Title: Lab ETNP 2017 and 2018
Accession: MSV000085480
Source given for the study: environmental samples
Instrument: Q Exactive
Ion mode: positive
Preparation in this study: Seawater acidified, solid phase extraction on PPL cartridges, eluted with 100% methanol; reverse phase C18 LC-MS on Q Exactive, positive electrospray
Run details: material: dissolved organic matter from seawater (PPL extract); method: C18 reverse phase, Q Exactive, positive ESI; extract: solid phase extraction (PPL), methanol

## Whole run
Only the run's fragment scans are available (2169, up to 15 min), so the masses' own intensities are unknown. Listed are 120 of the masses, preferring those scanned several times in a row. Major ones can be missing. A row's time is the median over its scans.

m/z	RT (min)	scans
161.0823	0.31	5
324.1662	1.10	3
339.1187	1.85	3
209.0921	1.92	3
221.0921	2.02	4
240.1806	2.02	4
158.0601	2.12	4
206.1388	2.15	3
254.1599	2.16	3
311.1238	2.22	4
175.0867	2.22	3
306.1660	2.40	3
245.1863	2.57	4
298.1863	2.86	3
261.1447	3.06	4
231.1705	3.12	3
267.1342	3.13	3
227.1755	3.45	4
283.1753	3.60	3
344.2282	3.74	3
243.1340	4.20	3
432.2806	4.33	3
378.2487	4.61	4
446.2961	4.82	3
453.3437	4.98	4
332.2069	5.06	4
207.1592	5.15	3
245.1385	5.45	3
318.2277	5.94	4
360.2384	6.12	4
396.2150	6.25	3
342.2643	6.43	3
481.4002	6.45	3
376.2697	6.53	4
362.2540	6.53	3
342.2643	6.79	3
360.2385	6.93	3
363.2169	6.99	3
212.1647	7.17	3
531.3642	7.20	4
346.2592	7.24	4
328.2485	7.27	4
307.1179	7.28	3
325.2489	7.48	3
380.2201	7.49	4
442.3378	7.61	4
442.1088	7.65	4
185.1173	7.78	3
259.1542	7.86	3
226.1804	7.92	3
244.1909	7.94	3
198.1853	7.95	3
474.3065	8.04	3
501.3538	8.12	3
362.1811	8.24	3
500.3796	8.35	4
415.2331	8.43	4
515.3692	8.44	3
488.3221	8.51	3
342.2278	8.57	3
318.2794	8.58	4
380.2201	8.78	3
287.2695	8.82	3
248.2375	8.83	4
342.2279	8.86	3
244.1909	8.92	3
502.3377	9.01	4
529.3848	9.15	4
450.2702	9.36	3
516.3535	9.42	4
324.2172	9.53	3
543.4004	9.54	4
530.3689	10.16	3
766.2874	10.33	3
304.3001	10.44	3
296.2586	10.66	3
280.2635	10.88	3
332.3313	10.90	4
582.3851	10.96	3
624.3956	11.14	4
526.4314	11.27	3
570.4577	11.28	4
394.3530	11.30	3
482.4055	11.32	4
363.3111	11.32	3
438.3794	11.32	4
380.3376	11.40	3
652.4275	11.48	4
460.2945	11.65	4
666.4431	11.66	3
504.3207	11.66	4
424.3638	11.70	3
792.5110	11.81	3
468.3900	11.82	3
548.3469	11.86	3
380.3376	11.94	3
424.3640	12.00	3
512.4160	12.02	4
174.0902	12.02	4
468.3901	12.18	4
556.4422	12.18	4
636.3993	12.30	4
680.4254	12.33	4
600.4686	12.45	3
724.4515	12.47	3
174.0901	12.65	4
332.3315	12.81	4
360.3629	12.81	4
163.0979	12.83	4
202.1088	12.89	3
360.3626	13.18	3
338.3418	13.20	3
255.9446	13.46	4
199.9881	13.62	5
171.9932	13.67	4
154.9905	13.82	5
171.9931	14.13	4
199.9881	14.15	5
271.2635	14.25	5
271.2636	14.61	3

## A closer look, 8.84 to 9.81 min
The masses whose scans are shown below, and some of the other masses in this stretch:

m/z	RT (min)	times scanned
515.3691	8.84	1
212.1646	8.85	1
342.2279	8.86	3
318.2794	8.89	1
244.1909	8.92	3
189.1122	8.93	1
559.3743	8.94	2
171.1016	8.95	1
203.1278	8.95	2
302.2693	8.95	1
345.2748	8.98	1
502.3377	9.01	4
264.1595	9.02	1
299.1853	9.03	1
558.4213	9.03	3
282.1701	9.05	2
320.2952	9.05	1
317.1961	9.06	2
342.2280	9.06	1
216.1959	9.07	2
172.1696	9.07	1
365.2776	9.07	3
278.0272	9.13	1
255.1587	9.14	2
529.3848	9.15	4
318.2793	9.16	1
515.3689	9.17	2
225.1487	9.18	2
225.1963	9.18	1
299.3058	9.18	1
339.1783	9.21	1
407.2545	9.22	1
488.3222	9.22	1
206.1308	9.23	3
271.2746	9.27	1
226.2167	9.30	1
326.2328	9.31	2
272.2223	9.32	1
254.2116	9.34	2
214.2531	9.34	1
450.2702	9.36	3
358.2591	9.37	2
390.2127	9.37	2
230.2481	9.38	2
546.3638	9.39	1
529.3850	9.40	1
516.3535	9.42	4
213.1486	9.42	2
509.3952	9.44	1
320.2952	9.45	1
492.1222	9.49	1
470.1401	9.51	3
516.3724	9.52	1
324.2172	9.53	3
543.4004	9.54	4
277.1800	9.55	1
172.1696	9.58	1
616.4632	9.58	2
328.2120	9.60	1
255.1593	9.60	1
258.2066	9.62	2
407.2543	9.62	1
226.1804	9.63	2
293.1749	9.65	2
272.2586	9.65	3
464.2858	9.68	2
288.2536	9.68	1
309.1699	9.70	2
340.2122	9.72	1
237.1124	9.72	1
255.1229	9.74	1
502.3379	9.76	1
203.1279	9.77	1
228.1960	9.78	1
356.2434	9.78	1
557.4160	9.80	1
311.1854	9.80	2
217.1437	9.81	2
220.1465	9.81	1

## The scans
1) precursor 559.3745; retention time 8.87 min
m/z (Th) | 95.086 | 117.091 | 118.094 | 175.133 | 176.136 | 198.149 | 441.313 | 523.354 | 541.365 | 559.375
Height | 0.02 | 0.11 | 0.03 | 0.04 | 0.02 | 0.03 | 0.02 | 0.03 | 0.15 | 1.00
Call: Precursor ion composition C32H51N2O6+; no structure assigned.
Fragment ions: 559.375 precursor | 541.365 C32H49N2O5+ (H2O lost) | 523.354 C32H47N2O4+ (2 H2O lost) | 441.313 C27H41N2O3+ | 198.149 C11H20NO2+ | 175.133 C9H19O3+ | 117.091 C6H13O2+ | 95.086 C7H11+

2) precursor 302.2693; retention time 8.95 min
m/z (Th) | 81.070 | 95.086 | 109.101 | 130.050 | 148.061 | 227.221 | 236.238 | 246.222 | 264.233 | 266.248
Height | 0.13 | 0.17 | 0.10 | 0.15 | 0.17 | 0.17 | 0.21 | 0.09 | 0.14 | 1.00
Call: Ion C17H36NO3+, likely [M+H]+ of C17H35NO3; structure open.
Fragment ions: 266.248 C17H32NO+ (2 H2O lost) | 236.238 C16H30N+ | 109.101 C8H13+ | 95.086 C7H11+ | 81.070 C6H9+

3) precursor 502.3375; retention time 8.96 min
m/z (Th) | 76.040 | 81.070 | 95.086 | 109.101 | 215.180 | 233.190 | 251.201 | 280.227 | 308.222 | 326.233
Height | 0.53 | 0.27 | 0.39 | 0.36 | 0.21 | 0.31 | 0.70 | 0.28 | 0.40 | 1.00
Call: Ion C26H48NO8+, likely [M+H]+ of C26H47NO8; structure open. Likely class: Carboxylic acids and derivatives.
Fragment ions: 326.233 C18H32NO4+ | 308.222 C18H30NO3+ | 280.227 C17H30NO2+ | 251.201 C16H27O2+ | 233.190 C16H25O+ | 215.180 C16H23+ | 109.101 C8H13+ | 95.086 C7H11+ | 81.070 C6H9+ | 76.040 C2H6NO2+

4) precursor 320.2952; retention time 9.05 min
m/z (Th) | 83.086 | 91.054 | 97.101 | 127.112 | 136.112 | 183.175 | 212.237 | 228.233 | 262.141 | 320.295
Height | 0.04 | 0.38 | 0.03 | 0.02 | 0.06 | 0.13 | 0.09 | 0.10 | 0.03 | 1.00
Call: Composition C21H38NO+; not identified further. Likely class: Benzene and substituted derivatives.
Fragment ions: 320.295 precursor | 228.233 C14H30NO+ (C7H8 lost) | 212.237 C14H30N+ | 183.175 C12H23O+ | 136.112 C9H14N+ | 127.112 C8H15O+ | 97.101 C7H13+ | 91.054 C7H7+ | 83.086 C6H11+

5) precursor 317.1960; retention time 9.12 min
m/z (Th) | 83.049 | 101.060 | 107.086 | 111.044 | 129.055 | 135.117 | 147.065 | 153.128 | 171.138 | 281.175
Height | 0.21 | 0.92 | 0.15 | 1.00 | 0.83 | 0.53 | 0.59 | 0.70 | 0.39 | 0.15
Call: Ion C16H29O6+, likely [M+H]+ of C16H28O6; structure open.
Fragment ions: 281.175 C16H25O4+ (2 H2O lost) | 171.138 C10H19O2+ | 153.128 C10H17O+ | 147.065 C6H11O4+ | 135.117 C10H15+ | 129.055 C6H9O3+ | 111.044 C6H7O2+ | 107.086 C8H11+ | 101.060 C5H9O2+ | 83.049 C5H7O+

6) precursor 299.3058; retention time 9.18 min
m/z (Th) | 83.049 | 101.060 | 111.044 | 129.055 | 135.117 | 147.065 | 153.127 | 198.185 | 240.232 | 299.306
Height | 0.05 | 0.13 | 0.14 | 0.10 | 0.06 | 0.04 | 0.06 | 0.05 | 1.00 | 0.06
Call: Ion C18H39N2O+, likely [M]+ of C18H39N2O; structure open.
Fragment ions: 299.306 precursor | 240.232 C15H30NO+ (C3H9N lost) | 198.185 C12H24NO+ | 153.127 C10H17O+ | 135.117 C10H15+ | 83.049 C5H7O+
Candidates for C18H39N2O [M]+, with the chance of each: 3-(dodecanoylamino)propyl-trimethylazanium, CCCCCCCCCCCC(=O)NCCC[N+](C)(C)C, p=0.43 | not listed, p=0.57

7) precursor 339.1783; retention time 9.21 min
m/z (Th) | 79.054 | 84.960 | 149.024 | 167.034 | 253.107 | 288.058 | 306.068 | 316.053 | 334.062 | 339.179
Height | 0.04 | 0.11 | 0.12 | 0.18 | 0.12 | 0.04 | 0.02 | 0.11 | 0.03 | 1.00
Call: Best ion formula, uncertain: C16H28NaO6+. This ion alone may not settle the call.
Fragment ions: 339.179 precursor | 167.034 C8H7O4+ | 149.024 C8H5O3+ | 79.054 C6H7+

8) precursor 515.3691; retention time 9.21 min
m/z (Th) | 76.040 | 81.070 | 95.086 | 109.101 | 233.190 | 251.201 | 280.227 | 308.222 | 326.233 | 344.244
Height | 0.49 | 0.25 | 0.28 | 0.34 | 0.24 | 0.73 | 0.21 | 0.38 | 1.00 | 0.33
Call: Ion C27H51N2O7+, likely [M+NH4]+ of C27H47NO7; structure open. Likely class: Carboxylic acids and derivatives.
Fragment ions: 344.244 C18H34NO5+ | 326.233 C18H32NO4+ | 308.222 C18H30NO3+ | 280.227 C17H30NO2+ | 251.201 C16H27O2+ | 233.190 C16H25O+ | 109.101 C8H13+ | 95.086 C7H11+ | 81.070 C6H9+ | 76.040 C2H6NO2+

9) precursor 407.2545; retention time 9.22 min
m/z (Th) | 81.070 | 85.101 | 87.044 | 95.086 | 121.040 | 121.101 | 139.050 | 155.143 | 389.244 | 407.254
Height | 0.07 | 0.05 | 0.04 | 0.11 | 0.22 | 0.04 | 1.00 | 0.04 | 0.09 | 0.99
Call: Best formula C22H34N2O5 as [M+H]+; not identified further.
Fragment ions: 407.254 precursor | 389.244 C22H33N2O4+ (H2O lost) | 155.143 C10H19O+ | 139.050 C6H7N2O2+ | 121.040 C6H5N2O+ | 95.086 C7H11+ | 87.044 C4H7O2+ | 85.101 C6H13+ | 81.070 C6H9+

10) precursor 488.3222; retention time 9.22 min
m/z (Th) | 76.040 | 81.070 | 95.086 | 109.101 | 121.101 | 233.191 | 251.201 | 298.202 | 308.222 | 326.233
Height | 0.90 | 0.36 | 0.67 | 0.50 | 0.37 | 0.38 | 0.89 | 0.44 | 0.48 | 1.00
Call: Ion C25H46NO8+, likely [M+H]+ of C25H45NO8; structure open. Likely class: Carboxylic acids and derivatives.
Fragment ions: 326.233 C18H32NO4+ | 308.222 C18H30NO3+ | 298.202 C16H28NO4+ | 251.201 C16H27O2+ | 233.191 C16H25O+ | 121.101 C9H13+ | 109.101 C8H13+ | 95.086 C7H11+ | 81.070 C6H9+ | 76.040 C2H6NO2+

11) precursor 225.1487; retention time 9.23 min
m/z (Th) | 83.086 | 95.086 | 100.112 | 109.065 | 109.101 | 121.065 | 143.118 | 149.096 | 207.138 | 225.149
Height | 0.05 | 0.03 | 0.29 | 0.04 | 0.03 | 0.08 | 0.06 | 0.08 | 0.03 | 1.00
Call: Composition C13H21O3+; not identified further. A better scan would help confirm this.

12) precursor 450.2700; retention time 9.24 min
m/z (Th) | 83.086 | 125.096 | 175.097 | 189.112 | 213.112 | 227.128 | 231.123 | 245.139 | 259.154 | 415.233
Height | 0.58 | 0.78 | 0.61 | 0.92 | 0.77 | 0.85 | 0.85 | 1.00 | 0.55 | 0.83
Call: Ion C21H40NO9+, likely [M+NH4]+ of C21H36O9; structure open.
Fragment ions: 415.233 C21H35O8+ (H2O + NH3 lost) | 259.154 C13H23O5+ | 245.139 C12H21O5+ | 231.123 C11H19O5+ | 227.128 C12H19O4+ | 213.112 C11H17O4+ | 189.112 C9H17O4+ | 175.097 C8H15O4+ | 125.096 C8H13O+ | 83.086 C6H11+

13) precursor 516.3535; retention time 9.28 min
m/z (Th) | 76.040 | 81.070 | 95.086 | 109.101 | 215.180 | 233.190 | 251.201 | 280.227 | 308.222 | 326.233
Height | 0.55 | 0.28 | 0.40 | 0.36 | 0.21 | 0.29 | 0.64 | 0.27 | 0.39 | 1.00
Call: Ion C27H50NO8+, likely [M+H]+ of C27H49NO8; structure open. Likely class: Carboxylic acids and derivatives.
Fragment ions: 326.233 C18H32NO4+ | 308.222 C18H30NO3+ | 280.227 C17H30NO2+ | 251.201 C16H27O2+ | 233.190 C16H25O+ | 215.180 C16H23+ | 109.101 C8H13+ | 95.086 C7H11+ | 81.070 C6H9+ | 76.040 C2H6NO2+

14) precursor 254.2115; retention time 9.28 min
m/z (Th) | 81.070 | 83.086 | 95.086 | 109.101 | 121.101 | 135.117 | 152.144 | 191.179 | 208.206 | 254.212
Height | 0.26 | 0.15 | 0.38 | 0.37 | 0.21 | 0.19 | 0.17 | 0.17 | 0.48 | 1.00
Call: Composition C15H28NO2+; not identified further.
Fragment ions: 254.212 precursor | 208.206 C14H26N+ (CH2O2 lost) | 191.179 C14H23+ (CH5NO2 lost) | 152.144 C10H18N+ | 135.117 C10H15+ | 121.101 C9H13+ | 109.101 C8H13+ | 95.086 C7H11+ | 83.086 C6H11+ | 81.070 C6H9+

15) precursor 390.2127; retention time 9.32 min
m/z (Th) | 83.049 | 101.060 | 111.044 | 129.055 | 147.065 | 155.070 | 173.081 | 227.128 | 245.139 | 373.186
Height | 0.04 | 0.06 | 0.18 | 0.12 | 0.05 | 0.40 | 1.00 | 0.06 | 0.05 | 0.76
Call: Ion C18H32NO8+, likely [M+NH4]+ of C18H28O8; structure open. Likely class: Carboxylic acids and derivatives.
Fragment ions: 373.186 C18H29O8+ (NH3 lost) | 245.139 C12H21O5+ | 227.128 C12H19O4+ | 173.081 C8H13O4+ | 155.070 C8H11O3+ | 147.065 C6H11O4+ | 129.055 C6H9O3+ | 111.044 C6H7O2+ | 101.060 C5H9O2+ | 83.049 C5H7O+
Candidates for C18H28O8 [M+NH4]+, with the chance of each: O=C1CCCCC(=O)OCCOC(=O)CCCCC(=O)OCCCCO1 (in silico), p=0.11 | not listed, p=0.89

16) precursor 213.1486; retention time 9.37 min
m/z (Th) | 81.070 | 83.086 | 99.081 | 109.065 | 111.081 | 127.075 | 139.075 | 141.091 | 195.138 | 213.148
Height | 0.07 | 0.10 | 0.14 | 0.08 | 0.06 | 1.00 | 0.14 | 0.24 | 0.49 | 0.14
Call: Composition C12H21O3+; not identified further.
Fragment ions: 213.148 precursor | 195.138 C12H19O2+ (H2O lost) | 141.091 C8H13O2+ (C4H8O lost) | 139.075 C8H11O2+ (C4H10O lost) | 127.075 C7H11O2+ (C5H10O lost) | 111.081 C7H11O+ | 109.065 C7H9O+ | 99.081 C6H11O+ | 83.086 C6H11+ | 81.070 C6H9+

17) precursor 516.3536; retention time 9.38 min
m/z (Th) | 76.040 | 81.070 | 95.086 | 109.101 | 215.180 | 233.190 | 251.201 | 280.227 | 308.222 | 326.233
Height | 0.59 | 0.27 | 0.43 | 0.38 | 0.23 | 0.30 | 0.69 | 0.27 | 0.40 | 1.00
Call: Ion C27H50NO8+, likely [M+H]+ of C27H49NO8; structure open. Likely class: Carboxylic acids and derivatives.
Fragment ions: 326.233 C18H32NO4+ | 308.222 C18H30NO3+ | 280.227 C17H30NO2+ | 251.201 C16H27O2+ | 233.190 C16H25O+ | 215.180 C16H23+ | 109.101 C8H13+ | 95.086 C7H11+ | 81.070 C6H9+ | 76.040 C2H6NO2+

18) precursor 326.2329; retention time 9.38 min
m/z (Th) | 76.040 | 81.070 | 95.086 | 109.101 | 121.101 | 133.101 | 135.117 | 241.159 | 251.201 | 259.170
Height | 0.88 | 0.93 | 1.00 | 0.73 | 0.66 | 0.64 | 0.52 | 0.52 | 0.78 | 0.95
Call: Composition C18H32NO4+; not identified further. Likely class: Carboxylic acids and derivatives.
Fragment ions: 259.170 C17H23O2+ | 251.201 C16H27O2+ (C2H5NO2 lost) | 241.159 C17H21O+ | 135.117 C10H15+ | 133.101 C10H13+ | 121.101 C9H13+ | 109.101 C8H13+ | 95.086 C7H11+ | 81.070 C6H9+ | 76.040 C2H6NO2+

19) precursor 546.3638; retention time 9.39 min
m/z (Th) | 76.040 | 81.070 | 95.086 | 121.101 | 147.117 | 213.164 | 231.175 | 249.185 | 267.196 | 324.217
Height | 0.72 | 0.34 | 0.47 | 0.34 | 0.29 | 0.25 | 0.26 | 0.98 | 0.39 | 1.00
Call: Best ion formula, uncertain: C28H52NO9+.
Fragment ions: 324.217 C18H30NO4+ | 267.196 C16H27O3+ | 249.185 C16H25O2+ | 231.175 C16H23O+ | 213.164 C16H21+ | 147.117 C11H15+ | 121.101 C9H13+ | 95.086 C7H11+ | 81.070 C6H9+ | 76.040 C2H6NO2+

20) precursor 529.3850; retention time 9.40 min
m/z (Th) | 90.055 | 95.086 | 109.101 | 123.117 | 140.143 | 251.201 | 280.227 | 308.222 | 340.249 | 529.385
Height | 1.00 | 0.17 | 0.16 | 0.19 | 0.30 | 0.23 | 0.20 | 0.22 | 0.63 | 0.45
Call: Best ion formula, uncertain: C28H53N2O7+.
Fragment ions: 529.385 precursor | 340.249 C19H34NO4+ | 308.222 C18H30NO3+ | 280.227 C17H30NO2+ | 251.201 C16H27O2+ | 140.143 C9H18N+ | 123.117 C9H15+ | 109.101 C8H13+ | 95.086 C7H11+ | 90.055 C3H8NO2+

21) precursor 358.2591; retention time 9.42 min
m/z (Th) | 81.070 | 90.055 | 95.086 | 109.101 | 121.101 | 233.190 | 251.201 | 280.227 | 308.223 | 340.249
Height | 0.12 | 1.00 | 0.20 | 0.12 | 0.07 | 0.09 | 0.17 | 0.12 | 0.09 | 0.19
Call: Ion C19H36NO5+, likely [M+H]+ of C19H35NO5; structure open.
Fragment ions: 340.249 C19H34NO4+ (H2O lost) | 308.223 C18H30NO3+ | 280.227 C17H30NO2+ (C2H6O3 lost) | 251.201 C16H27O2+ | 233.190 C16H25O+ | 121.101 C9H13+ | 109.101 C8H13+ | 95.086 C7H11+ | 90.055 C3H8NO2+ | 81.070 C6H9+

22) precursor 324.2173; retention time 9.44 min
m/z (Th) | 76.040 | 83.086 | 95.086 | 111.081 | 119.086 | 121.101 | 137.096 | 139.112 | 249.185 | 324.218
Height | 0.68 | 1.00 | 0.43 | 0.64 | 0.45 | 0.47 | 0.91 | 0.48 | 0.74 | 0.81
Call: Composition C18H30NO4+; not identified further. Likely class: Carboxylic acids and derivatives.
Fragment ions: 324.218 precursor | 249.185 C16H25O2+ (C2H5NO2 lost) | 139.112 C9H15O+ | 137.096 C9H13O+ | 121.101 C9H13+ | 119.086 C9H11+ | 111.081 C7H11O+ | 95.086 C7H11+ | 83.086 C6H11+ | 76.040 C2H6NO2+

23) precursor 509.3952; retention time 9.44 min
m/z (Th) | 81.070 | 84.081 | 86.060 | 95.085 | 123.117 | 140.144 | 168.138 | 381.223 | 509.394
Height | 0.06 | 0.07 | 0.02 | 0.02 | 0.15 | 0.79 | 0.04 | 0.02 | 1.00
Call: Best ion formula, uncertain: C29H53N2O5+. Likely class: Fatty Acyls.
Fragment ions: 509.394 precursor | 168.138 C10H18NO+ | 140.144 C9H18N+ | 123.117 C9H15+ | 84.081 C5H10N+ | 81.070 C6H9+

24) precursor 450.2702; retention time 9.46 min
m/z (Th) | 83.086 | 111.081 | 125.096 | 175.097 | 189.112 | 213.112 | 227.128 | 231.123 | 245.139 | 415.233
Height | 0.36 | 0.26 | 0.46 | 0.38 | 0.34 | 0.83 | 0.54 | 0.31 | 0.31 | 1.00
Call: Composition C21H40NO9+; not identified further.
Fragment ions: 415.233 C21H35O8+ (H2O + NH3 lost) | 245.139 C12H21O5+ | 231.123 C11H19O5+ | 227.128 C12H19O4+ | 213.112 C11H17O4+ | 189.112 C9H17O4+ | 175.097 C8H15O4+ | 125.096 C8H13O+ | 111.081 C7H11O+ | 83.086 C6H11+

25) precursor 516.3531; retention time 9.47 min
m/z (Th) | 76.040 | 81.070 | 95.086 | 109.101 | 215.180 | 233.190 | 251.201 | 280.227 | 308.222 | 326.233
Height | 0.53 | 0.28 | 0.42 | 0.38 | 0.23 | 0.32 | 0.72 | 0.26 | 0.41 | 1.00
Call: Ion C27H50NO8+, likely [M+H]+ of C27H49NO8; structure open. Likely class: Carboxylic acids and derivatives.
Fragment ions: 326.233 C18H32NO4+ | 308.222 C18H30NO3+ | 280.227 C17H30NO2+ | 251.201 C16H27O2+ | 233.190 C16H25O+ | 215.180 C16H23+ | 109.101 C8H13+ | 95.086 C7H11+ | 81.070 C6H9+ | 76.040 C2H6NO2+

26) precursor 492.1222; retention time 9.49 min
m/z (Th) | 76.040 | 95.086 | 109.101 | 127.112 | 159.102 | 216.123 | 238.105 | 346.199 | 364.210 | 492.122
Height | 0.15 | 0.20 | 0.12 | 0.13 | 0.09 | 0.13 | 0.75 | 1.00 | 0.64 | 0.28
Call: By mass alone: 159.102 C8H15O3+, 127.112 C8H15O+, 109.101 C8H13+, 95.086 C7H11+, 76.040 C2H6NO2+.

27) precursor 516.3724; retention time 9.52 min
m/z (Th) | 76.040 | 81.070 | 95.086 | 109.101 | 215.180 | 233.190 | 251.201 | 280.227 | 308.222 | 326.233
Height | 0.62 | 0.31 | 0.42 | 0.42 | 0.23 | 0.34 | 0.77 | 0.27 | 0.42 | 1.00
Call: Best ion formula, uncertain: C28H54NO5S+.
Fragment ions: 326.233 C18H32NO4+ | 308.222 C18H30NO3+ | 280.227 C17H30NO2+ | 251.201 C16H27O2+ | 233.190 C16H25O+ | 215.180 C16H23+ | 109.101 C8H13+ | 95.086 C7H11+ | 81.070 C6H9+ | 76.040 C2H6NO2+

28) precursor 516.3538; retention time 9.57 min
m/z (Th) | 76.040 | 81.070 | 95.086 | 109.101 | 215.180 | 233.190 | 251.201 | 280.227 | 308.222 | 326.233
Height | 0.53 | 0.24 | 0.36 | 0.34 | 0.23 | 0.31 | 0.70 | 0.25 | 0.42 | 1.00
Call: Ion C27H50NO8+, likely [M+H]+ of C27H49NO8; structure open. Likely class: Carboxylic acids and derivatives.
Fragment ions: 326.233 C18H32NO4+ | 308.222 C18H30NO3+ | 280.227 C17H30NO2+ | 251.201 C16H27O2+ | 233.190 C16H25O+ | 215.180 C16H23+ | 109.101 C8H13+ | 95.086 C7H11+ | 81.070 C6H9+ | 76.040 C2H6NO2+

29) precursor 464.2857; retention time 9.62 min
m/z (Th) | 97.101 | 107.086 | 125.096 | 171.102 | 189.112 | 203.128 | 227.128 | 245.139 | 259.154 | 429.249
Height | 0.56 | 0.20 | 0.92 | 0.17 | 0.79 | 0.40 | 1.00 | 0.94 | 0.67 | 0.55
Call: Ion C22H42NO9+, likely [M+NH4]+ of C22H38O9; structure open.
Fragment ions: 429.249 C22H37O8+ (H2O + NH3 lost) | 259.154 C13H23O5+ | 245.139 C12H21O5+ | 227.128 C12H19O4+ | 203.128 C10H19O4+ | 189.112 C9H17O4+ | 171.102 C9H15O3+ | 125.096 C8H13O+ | 107.086 C8H11+ | 97.101 C7H13+
Candidates for C22H38O9 [M+NH4]+, with the chance of each: COC(=O)CCCCCCCC(=O)OCC(O)COC(=O)CCCCCCCC(=O)O (in silico), p=0.05 | COC(=O)CCCCCCCC(=O)OC(CO)COC(=O)CCCCCCCC(=O)O (in silico), p=0.04 | COC(=O)CCCCCCCC(=O)OCC(CO)OC(=O)CCCCCCCC(=O)O (in silico), p=0.04 | not listed, p=0.87

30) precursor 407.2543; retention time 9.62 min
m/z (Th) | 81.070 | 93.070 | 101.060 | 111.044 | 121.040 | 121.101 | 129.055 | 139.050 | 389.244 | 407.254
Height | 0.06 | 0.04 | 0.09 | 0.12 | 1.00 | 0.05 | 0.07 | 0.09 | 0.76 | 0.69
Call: Ion C22H35N2O5+, likely [M+H]+ of C22H34N2O5; structure open.
Fragment ions: 407.254 precursor | 389.244 C22H33N2O4+ (H2O lost) | 139.050 C6H7N2O2+ | 129.055 C6H9O3+ | 121.101 C9H13+ | 121.040 C6H5N2O+ | 111.044 C6H7O2+ | 101.060 C5H9O2+ | 93.070 C7H9+ | 81.070 C6H9+
Candidates for C22H34N2O5 [M+H]+, with the chance of each: O=C(O)CCCCCCCCCCCCCCC(=O)Nc1ncccc1C(=O)O (in silico), p=0.18 | not listed, p=0.82

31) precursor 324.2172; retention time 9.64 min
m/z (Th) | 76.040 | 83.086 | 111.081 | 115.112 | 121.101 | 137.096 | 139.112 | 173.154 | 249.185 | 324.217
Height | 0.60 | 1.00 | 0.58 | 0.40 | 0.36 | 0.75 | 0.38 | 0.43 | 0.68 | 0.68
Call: Composition C18H30NO4+; not identified further.
Fragment ions: 324.217 precursor | 249.185 C16H25O2+ (C2H5NO2 lost) | 173.154 C10H21O2+ | 139.112 C9H15O+ | 137.096 C9H13O+ | 121.101 C9H13+ | 115.112 C7H15O+ | 111.081 C7H11O+ | 83.086 C6H11+ | 76.040 C2H6NO2+

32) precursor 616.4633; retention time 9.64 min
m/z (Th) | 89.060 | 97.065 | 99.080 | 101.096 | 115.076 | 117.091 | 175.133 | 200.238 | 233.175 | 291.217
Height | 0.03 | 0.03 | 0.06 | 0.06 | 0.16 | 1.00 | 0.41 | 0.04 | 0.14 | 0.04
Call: [M+NH4]+ of C30H62O11: PPG (10), CC(O)COC(C)COC(C)COC(C)COC(C)COC(C)COC(C)COC(C)COC(C)COC(C)CO, or an isomer much like it. Likely class: Organooxygen compounds.
Fragment ions: 233.175 C12H25O4+ | 175.133 C9H19O3+ | 117.091 C6H13O2+ | 115.076 C6H11O2+ | 101.096 C6H13O+ | 99.080 C6H11O+
Candidates for C30H62O11 [M+NH4]+, with the chance of each: PPG (10), CC(O)COC(C)COC(C)COC(C)COC(C)COC(C)COC(C)COC(C)COC(C)COC(C)CO, p=0.48 | CC(O)COC(C)COC(C)COC(C)COC(C)COCC(C)OCC(C)OCC(C)OCC(C)OCC(C)O, p=0.10 | not listed, p=0.42

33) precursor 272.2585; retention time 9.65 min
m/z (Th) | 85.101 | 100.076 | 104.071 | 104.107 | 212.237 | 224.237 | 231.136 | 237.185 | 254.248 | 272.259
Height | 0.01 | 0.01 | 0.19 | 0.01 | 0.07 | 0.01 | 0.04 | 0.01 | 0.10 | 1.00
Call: Composition C16H34NO2+; not identified further.
Fragment ions: 272.259 precursor | 254.248 C16H32NO+ (H2O lost) | 224.237 C15H30N+ (CH4O2 lost) | 212.237 C14H30N+ (C2H4O2 lost) | 104.107 C5H14NO+ | 104.071 C4H10NO2+ | 100.076 C5H10NO+ | 85.101 C6H13+

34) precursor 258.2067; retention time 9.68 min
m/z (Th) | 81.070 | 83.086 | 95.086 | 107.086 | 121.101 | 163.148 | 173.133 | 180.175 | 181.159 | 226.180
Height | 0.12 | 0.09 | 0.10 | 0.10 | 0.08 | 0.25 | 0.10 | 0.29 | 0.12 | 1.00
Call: Ion C14H28NO3+, likely [M+H]+ of C14H27NO3; structure open. Likely class: Fatty Acyls.
Fragment ions: 226.180 C13H24NO2+ (CH4O lost) | 181.159 C12H21O+ (C2H7NO2 lost) | 180.175 C12H22N+ (C2H6O3 lost) | 173.133 C13H17+ | 163.148 C12H19+ | 121.101 C9H13+ | 107.086 C8H11+ | 95.086 C7H11+ | 83.086 C6H11+ | 81.070 C6H9+
Candidates for C14H27NO3 [M+H]+, with the chance of each: COC(=O)CCCCCCCCCCCC(N)=O (in silico), p=0.09 | 14-amino-14-oxotetradecanoic acid, NC(=O)CCCCCCCCCCCCC(=O)O (in silico), p=0.03 | not listed, p=0.88

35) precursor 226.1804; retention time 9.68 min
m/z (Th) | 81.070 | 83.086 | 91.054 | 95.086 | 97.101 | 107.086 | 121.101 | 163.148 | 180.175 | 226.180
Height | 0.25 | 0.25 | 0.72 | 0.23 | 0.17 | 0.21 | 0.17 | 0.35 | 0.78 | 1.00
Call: Level 3: related to the [M+H-H2O]+ ion of Brassylic acid, O=C(O)CCCCCCCCCCCC(=O)O, with +HN -O (-0.9840 Da). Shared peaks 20, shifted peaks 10. Ion formula C13H24NO2+. Likely change: O replaced by NH (such as acid to amide). The formula is firmer than the structure.
Fragment ions: 226.180 precursor | 180.175 C12H22N+ (CH2O2 lost) | 163.148 C12H19+ (CH5NO2 lost) | 121.101 C9H13+ | 107.086 C8H11+ | 97.101 C7H13+ | 95.086 C7H11+ | 91.054 C7H7+ | 83.086 C6H11+ | 81.070 C6H9+

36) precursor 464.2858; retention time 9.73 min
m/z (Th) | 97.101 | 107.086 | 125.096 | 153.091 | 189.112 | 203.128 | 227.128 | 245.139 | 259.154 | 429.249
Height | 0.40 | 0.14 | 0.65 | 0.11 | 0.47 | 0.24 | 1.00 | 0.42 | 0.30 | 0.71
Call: Ion C22H42NO9+, likely [M+NH4]+ of C22H38O9; structure open.
Fragment ions: 429.249 C22H37O8+ (H2O + NH3 lost) | 259.154 C13H23O5+ | 245.139 C12H21O5+ | 227.128 C12H19O4+ | 203.128 C10H19O4+ | 189.112 C9H17O4+ | 153.091 C9H13O2+ | 125.096 C8H13O+ | 107.086 C8H11+ | 97.101 C7H13+
Candidates for C22H38O9 [M+NH4]+, with the chance of each: COC(=O)CCCCCCCC(=O)OCC(O)COC(=O)CCCCCCCC(=O)O (in silico), p=0.05 | COC(=O)CCCCCCCC(=O)OC(CO)COC(=O)CCCCCCCC(=O)O (in silico), p=0.04 | COC(=O)CCCCCCCC(=O)OCC(CO)OC(=O)CCCCCCCC(=O)O (in silico), p=0.04 | not listed, p=0.87

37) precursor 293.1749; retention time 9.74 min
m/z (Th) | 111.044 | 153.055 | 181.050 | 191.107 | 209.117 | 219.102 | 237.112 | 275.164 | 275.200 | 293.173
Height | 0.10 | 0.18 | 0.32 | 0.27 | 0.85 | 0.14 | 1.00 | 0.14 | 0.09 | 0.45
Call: Ion C17H25O4+, likely [M+H]+ of C17H24O4; structure open.
Fragment ions: 293.173 precursor | 275.164 C17H23O3+ (H2O lost) | 237.112 C13H17O4+ (C4H8 lost) | 219.102 C13H15O3+ (C4H10O lost) | 209.117 C12H17O3+ (C5H8O lost) | 191.107 C12H15O2+ | 181.050 C9H9O4+ | 153.055 C8H9O3+ | 111.044 C6H7O2+

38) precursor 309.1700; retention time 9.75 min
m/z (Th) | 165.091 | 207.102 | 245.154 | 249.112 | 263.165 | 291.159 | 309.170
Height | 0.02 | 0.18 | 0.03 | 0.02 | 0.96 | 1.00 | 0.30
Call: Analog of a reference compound (CC(C(=O)O)=C1CCC2(C)CCC(O)C(C)C2C1=O); mass difference +42.0106, +C2H2O. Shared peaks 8, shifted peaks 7. Formula C17H24O5, [M+H]+. The scaffold is a hypothesis.
Fragment ions: 309.170 precursor | 291.159 C17H23O4+ (H2O lost) | 263.165 C16H23O3+ (CH2O2 lost) | 245.154 C16H21O2+ (CH2O2 + H2O lost) | 165.091 C10H13O2+

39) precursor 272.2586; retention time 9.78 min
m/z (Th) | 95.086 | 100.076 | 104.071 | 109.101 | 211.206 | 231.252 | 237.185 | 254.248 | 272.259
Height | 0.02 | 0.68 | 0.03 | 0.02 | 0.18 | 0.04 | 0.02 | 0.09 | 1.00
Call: Ion C16H34NO2+, likely [M+H]+ of C16H33NO2; structure open.
Fragment ions: 272.259 precursor | 254.248 C16H32NO+ (H2O lost) | 211.206 C14H27O+ (C2H7NO lost) | 104.071 C4H10NO2+ | 100.076 C5H10NO+
Candidates for C16H33NO2 [M+H]+, with the chance of each: 4-dodecyl-4-oxidomorpholin-4-ium, CCCCCCCCCCCC[N+]1([O-])CCOCC1, p=0.23 | not listed, p=0.77

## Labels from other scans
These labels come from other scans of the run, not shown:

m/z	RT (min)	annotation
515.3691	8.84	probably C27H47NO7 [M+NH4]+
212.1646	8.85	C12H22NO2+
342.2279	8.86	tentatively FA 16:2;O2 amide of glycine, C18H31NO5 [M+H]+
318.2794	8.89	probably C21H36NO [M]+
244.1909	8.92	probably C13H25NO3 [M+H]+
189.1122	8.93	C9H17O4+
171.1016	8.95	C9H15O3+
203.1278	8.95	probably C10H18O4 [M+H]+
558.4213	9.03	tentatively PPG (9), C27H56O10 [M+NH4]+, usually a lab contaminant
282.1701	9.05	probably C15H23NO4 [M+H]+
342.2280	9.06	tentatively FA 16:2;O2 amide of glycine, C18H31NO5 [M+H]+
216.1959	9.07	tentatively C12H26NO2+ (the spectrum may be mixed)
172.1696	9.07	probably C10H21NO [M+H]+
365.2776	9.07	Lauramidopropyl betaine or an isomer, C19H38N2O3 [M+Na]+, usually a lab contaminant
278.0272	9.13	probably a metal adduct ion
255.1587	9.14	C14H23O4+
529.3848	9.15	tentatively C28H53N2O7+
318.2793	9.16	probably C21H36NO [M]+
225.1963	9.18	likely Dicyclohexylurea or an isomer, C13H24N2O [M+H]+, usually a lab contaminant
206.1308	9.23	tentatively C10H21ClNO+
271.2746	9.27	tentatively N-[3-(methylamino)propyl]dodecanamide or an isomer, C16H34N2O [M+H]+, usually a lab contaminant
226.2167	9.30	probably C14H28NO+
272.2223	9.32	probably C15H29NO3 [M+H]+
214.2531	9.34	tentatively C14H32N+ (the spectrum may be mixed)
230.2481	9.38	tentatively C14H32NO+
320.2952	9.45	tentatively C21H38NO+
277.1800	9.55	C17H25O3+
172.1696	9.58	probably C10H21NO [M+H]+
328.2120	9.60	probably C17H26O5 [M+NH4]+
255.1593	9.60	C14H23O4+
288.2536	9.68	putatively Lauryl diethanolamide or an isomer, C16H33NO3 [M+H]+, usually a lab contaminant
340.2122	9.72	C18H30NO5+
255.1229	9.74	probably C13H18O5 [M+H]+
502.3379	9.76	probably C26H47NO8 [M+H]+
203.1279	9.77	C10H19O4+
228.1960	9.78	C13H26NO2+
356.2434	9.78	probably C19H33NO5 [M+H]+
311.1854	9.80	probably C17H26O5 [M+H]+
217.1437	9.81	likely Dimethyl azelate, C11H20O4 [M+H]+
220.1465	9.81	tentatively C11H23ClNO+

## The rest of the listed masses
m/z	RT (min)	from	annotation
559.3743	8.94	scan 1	C32H51N2O6+
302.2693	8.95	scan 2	probably C17H35NO3 [M+H]+
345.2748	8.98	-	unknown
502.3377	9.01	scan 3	probably C26H47NO8 [M+H]+
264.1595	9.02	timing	probably [M+H-H2O]+ of the molecule that gives 282.1701 (C15H23NO4)
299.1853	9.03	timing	probably [M+H-H2O]+ of the molecule that gives 317.1961 (C16H28O6)
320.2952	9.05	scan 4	C21H38NO+
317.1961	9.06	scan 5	probably C16H28O6 [M+H]+
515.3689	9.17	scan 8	probably C27H47NO7 [M+NH4]+
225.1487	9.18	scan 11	probably C13H21O3+
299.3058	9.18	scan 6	probably C18H39N2O [M]+
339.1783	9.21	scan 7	tentatively C16H28NaO6+
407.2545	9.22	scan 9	probably C22H34N2O5 [M+H]+
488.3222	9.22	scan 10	probably C25H45NO8 [M+H]+
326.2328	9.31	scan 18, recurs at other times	C18H32NO4+ (perhaps background, or a peak's tail)
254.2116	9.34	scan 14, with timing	probably [M+H-H2O]+ of the molecule that gives 272.2223 (C15H29NO3)
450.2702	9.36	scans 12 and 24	probably C21H36O9 [M+NH4]+
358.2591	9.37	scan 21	probably C19H35NO5 [M+H]+
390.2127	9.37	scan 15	probably C18H28O8 [M+NH4]+
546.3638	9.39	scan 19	tentatively C28H52NO9+
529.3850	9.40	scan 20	tentatively C28H53N2O7+
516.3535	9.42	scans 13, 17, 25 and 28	probably C27H49NO8 [M+H]+
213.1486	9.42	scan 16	C12H21O3+
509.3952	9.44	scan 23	tentatively C29H53N2O5+
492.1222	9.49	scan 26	unknown
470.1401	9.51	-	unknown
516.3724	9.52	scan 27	tentatively C28H54NO5S+
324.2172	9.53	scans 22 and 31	C18H30NO4+
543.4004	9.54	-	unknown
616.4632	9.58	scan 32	PPG (10) or an isomer, C30H62O11 [M+NH4]+, usually a lab contaminant
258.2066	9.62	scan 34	probably C14H27NO3 [M+H]+
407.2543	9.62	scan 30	probably C22H34N2O5 [M+H]+
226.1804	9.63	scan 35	C13H24NO2+
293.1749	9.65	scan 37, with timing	probably [M+H-H2O]+ of the molecule that gives 328.2120 (C17H26O5)
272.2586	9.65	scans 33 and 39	probably C16H33NO2 [M+H]+
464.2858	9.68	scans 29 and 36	probably C22H38O9 [M+NH4]+
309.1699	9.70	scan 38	probably C17H24O5 [M+H]+
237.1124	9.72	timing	probably [M+H-H2O]+ of the molecule that gives 255.1229 (C13H18O5)
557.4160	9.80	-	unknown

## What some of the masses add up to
- At 9.05 min, 2 masses probably come from one molecule, C15H23NO4: 282.1701 [M+H]+ and 264.1595 [M+H-H2O]+.
- At 9.06 min, 2 masses probably come from one molecule, C16H28O6: 317.1961 [M+H]+ and 299.1853 [M+H-H2O]+.
- At 9.32 min, 2 masses probably come from one molecule, C15H29NO3: 272.2223 [M+H]+ and 254.2116 [M+H-H2O]+.
- At 9.60 min, 2 masses probably come from one molecule, C17H26O5: 328.2120 [M+NH4]+ and 293.1749 [M+H-H2O]+.
- At 9.74 min, 2 masses probably come from one molecule, C13H18O5: 255.1229 [M+H]+ and 237.1124 [M+H-H2O]+.